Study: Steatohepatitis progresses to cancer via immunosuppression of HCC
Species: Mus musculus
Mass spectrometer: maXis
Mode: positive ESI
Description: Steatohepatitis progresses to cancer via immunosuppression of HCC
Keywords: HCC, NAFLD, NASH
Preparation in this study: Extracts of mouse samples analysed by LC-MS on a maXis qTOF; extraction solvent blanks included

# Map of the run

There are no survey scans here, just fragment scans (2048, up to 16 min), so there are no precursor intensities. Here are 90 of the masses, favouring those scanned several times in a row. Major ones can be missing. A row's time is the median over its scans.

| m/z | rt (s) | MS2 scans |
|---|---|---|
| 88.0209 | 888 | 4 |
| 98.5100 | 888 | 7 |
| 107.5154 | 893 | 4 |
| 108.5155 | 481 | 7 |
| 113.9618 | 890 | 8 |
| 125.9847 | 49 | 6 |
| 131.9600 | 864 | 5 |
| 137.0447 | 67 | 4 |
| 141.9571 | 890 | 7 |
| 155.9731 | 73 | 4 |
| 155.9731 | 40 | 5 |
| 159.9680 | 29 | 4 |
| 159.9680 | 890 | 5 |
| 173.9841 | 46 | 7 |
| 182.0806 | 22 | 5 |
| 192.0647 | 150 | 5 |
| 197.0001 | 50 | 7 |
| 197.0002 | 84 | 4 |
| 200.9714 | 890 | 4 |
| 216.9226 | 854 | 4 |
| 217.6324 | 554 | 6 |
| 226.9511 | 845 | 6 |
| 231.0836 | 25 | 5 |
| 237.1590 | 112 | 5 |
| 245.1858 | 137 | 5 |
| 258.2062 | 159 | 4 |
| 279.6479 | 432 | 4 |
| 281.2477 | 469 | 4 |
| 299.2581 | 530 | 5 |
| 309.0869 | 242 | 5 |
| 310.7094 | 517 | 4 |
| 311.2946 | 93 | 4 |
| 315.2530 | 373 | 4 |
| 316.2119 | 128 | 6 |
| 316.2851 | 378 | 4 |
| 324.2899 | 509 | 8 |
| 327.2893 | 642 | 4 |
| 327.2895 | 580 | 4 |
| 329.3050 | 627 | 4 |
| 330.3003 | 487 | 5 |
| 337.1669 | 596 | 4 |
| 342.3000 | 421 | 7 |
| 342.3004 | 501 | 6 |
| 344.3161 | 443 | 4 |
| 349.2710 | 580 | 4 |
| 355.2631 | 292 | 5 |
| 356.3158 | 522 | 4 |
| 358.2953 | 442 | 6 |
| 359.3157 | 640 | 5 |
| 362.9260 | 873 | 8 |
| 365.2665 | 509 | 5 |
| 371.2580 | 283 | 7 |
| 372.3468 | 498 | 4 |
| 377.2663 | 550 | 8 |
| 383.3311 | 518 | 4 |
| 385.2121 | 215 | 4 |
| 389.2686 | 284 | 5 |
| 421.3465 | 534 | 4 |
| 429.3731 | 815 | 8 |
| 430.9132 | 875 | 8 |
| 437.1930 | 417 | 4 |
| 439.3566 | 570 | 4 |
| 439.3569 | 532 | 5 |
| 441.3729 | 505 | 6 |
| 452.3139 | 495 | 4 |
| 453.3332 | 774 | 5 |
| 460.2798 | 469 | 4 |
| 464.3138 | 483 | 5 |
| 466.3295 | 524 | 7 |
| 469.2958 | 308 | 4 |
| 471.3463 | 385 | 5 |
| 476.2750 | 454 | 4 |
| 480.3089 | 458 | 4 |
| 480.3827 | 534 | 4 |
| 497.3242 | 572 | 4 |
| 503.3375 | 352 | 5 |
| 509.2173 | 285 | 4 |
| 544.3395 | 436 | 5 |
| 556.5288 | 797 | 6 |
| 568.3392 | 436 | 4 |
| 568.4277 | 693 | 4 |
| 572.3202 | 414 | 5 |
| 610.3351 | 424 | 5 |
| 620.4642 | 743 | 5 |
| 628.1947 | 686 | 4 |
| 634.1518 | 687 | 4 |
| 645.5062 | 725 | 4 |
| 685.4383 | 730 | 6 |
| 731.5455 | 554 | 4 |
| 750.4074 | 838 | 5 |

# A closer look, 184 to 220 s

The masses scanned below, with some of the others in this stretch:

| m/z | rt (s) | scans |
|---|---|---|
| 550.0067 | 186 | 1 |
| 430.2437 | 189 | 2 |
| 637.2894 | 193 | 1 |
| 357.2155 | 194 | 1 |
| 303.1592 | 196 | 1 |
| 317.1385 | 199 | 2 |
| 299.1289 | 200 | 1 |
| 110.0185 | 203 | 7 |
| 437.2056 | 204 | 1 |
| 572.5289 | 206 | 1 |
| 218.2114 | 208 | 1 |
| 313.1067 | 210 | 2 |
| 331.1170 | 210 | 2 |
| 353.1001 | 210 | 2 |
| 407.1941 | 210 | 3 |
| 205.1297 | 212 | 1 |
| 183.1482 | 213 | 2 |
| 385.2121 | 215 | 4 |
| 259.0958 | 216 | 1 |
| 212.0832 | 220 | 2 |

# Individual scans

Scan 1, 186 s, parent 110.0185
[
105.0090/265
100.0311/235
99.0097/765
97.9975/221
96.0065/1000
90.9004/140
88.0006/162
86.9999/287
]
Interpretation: Reads as inorganic or metal-containing ion. A better scan would help confirm this.

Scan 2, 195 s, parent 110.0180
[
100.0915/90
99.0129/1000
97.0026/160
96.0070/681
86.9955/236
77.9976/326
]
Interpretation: Probably not a sample metabolite as such: magnesium adduct ion, MgC2H7O2Na+. A better scan would help confirm this.

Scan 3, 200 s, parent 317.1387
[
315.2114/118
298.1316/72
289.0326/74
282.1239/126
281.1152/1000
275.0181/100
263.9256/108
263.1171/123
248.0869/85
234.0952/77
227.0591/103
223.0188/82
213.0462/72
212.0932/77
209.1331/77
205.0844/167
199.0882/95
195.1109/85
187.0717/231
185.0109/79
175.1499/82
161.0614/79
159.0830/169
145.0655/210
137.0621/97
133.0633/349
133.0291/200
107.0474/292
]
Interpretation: Ion formula probably C18H21O5+.
Peak assignments: 107.0474 C7H7O+; 133.0291 C8H5O2+; 133.0633 C9H9O+; 145.0655 C10H9O+; 205.0844 C12H13O3+; 209.1331 C16H17+; 281.1152 C18H17O3+ loss of 2 H2O

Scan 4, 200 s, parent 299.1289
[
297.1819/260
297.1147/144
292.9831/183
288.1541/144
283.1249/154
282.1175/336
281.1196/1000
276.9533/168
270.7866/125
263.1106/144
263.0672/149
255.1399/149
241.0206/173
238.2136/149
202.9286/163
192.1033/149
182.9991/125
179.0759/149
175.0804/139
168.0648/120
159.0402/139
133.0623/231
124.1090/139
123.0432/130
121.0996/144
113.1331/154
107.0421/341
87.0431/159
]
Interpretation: Ion formula C18H19O4+; adduct and structure open. A better scan would help confirm this. Much of the strong signal is not assigned to this ion.

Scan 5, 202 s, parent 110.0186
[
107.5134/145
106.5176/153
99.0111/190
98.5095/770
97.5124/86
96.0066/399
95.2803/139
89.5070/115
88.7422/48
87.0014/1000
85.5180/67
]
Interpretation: Reads as inorganic or metal-containing ion. A better scan would help confirm this.

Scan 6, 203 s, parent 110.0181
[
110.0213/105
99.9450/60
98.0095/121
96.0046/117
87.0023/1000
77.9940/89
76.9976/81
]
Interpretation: Reads as inorganic or metal-containing ion. A better scan would help confirm this.

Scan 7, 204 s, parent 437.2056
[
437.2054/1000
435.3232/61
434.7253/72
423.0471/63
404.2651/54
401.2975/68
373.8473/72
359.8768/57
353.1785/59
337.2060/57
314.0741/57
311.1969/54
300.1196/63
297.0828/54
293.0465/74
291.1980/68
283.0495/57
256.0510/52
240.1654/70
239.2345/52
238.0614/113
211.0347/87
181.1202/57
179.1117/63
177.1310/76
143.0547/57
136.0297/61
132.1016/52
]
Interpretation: Ion formula C23H30N2NaO5+; adduct and structure open. This ion alone may not settle the call.

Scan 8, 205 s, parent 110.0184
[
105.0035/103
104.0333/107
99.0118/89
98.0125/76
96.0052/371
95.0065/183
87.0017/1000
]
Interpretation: Reads as inorganic or metal-containing ion.

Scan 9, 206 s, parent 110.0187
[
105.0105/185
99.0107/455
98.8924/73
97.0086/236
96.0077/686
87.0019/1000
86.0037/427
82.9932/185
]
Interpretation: Reads as inorganic or metal-containing ion.

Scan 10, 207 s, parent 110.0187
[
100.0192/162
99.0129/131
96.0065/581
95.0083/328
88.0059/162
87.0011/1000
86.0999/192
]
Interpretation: Reads as inorganic or metal-containing ion. A better scan would help confirm this.

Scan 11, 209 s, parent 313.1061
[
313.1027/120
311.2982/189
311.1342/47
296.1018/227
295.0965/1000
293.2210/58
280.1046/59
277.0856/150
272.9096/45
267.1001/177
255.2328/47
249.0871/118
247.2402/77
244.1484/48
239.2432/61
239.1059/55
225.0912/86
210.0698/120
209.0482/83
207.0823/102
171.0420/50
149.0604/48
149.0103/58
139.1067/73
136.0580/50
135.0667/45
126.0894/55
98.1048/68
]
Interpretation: C18H17O5+; most likely C18H16O5 as [M+H]+. No structure assigned.
Peak assignments: 149.0604 C9H9O2+; 207.0823 C15H11O+; 225.0912 C15H13O2+ loss of C3H4O3; 239.1059 C16H15O2+ loss of C2H2O3; 267.1001 C17H15O3+ loss of CH2O2; 277.0856 C18H13O3+ loss of 2 H2O; 295.0965 C18H15O4+ loss of H2O

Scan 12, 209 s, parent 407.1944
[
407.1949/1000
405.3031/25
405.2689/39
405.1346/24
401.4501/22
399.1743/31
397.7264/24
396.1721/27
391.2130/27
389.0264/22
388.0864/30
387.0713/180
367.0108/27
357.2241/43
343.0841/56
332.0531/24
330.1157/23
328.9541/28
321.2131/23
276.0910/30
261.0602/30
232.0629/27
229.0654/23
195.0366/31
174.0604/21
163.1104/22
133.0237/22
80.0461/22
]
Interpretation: Ion formula probably C22H28N2NaO4+. This ion alone may not settle the call.

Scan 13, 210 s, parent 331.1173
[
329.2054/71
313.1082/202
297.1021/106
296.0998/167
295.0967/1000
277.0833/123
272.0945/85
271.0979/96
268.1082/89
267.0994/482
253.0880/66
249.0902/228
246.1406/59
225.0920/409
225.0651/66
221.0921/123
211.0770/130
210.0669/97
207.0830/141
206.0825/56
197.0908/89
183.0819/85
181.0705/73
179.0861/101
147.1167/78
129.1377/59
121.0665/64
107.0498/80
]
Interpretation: C18H19O6+; most likely C18H18O6 as [M+H]+. No structure assigned.
Structure candidates for C18H18O6 [M+H]+, most likely first: O=C(O)CCc1ccc(O)c(-c2cc(CCC(=O)O)ccc2O)c1 0.25; O=C(O)CCc1ccc(Oc2cc(CCC(=O)O)ccc2O)cc1 0.08; none of these 0.67
Peak assignments: 107.0498 C7H7O+; 147.1167 C11H15+; 179.0861 C14H11+; 181.0705 C6H13O6+; 183.0819 C13H11O+; 211.0770 C14H11O2+; 225.0920 C15H13O2+; 249.0902 C17H13O2+; 253.0880 C16H13O3+ loss of C2H6O3; 267.0994 C17H15O3+ loss of CH2O2 + H2O; 271.0979 C16H15O4+ loss of C2H4O2; 277.0833 C18H13O3+ loss of 3 H2O; 295.0967 C18H15O4+ loss of 2 H2O; 313.1082 C18H17O5+ loss of H2O

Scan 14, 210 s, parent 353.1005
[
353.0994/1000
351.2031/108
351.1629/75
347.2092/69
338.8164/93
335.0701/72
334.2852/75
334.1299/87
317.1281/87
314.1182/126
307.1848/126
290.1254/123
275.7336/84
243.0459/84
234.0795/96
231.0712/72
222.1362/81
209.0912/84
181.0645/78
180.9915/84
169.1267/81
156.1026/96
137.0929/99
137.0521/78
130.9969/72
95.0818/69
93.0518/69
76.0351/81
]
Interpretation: Comes out with scan 13, and together they fit one molecule, C18H18O6, as [M+H]+ there and [M+Na]+ here. That would make the ion C18H18NaO6+.

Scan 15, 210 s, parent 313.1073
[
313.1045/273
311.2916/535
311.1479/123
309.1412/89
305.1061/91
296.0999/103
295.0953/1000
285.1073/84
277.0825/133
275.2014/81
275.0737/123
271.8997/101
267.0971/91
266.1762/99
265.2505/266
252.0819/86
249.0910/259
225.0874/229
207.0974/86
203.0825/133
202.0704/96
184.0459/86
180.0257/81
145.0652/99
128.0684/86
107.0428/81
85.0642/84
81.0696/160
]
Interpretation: Appears at about the same time as scan 13, and the two masses fit one molecule, C18H18O6, as [M+H]+ there and [M+H-H2O]+ here. That would make the ion C18H17O5+.

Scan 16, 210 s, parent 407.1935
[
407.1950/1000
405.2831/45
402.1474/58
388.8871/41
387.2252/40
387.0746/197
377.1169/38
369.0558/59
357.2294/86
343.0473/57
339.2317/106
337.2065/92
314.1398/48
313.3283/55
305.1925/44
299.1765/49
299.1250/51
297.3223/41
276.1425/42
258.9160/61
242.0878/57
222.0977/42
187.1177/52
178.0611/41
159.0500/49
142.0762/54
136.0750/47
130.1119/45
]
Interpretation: Ion formula probably C22H28N2NaO4+. This ion alone may not settle the call.

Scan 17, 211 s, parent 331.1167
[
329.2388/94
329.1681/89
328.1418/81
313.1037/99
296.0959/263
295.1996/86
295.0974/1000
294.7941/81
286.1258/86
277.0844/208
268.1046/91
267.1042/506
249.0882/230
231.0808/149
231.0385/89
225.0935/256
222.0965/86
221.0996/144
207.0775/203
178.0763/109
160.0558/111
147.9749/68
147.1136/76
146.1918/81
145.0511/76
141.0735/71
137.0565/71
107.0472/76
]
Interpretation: C18H19O6+; most likely C18H18O6 as [M+H]+. No structure assigned.
Peak assignments: 145.0511 C6H9O4+; 231.0808 C17H11O+; 249.0882 C17H13O2+; 277.0844 C18H13O3+ loss of 3 H2O; 295.0974 C18H15O4+ loss of 2 H2O; 313.1037 C18H17O5+ loss of H2O

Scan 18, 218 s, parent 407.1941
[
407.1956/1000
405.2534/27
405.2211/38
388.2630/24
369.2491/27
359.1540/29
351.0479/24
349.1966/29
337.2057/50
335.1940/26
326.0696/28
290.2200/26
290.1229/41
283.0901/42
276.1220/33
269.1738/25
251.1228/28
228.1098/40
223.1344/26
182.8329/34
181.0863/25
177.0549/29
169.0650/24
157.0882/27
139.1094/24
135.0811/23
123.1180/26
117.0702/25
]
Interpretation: C22H28N2NaO4+; most likely C22H28N2O4 as [M+Na]+. No structure assigned. This ion alone may not settle the call.
Peak assignments: 117.0702 C9H9+; 123.1180 C9H15+; 135.0811 C9H11O+; 139.1094 C7H16NaO+; 169.0650 C12H9O+; 177.0549 C10H9O3+; 181.0863 C10H13O3+; 223.1344 C13H19O3+; 251.1228 C12H20NaO4+; 407.1956 C22H28N2NaO4+ (precursor)

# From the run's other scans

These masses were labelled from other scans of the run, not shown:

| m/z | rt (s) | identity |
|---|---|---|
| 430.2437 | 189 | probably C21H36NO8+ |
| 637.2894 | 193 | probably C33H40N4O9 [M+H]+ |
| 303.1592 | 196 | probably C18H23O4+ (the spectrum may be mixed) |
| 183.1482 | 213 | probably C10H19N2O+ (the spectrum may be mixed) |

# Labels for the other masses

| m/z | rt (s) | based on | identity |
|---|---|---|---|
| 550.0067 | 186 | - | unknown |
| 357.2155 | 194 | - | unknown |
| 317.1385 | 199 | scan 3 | tentatively C18H21O5+ |
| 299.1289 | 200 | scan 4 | probably C18H19O4+ (the spectrum may be mixed) |
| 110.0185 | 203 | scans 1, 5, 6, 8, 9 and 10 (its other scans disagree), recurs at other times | probably an inorganic or metal-containing ion (perhaps background, or a peak's tail) |
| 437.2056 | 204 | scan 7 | probably C23H30N2NaO5+ |
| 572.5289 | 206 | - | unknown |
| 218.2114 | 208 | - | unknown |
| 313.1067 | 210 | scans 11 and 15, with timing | probably [M+H-H2O]+ of the molecule that gives 331.1170 (C18H18O6) |
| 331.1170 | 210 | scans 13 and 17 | probably C18H18O6 [M+H]+ |
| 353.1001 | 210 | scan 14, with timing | probably [M+Na]+ of the molecule that gives 331.1170 (C18H18O6) |
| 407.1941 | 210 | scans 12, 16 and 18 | probably C22H28N2O4 [M+Na]+ |
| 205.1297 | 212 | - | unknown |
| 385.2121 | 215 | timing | probably [M+H]+ of the molecule that gives 407.1941 (C22H28N2O4) |
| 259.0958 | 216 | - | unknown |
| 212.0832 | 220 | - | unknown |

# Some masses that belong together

- At 210 s, 3 masses probably come from one molecule, C18H18O6: 331.1170 [M+H]+, 353.1001 [M+Na]+ and 313.1067 [M+H-H2O]+.
- At 210 s, 2 masses probably come from one molecule, C22H28N2O4: 407.1941 [M+Na]+ and 385.2121 [M+H]+.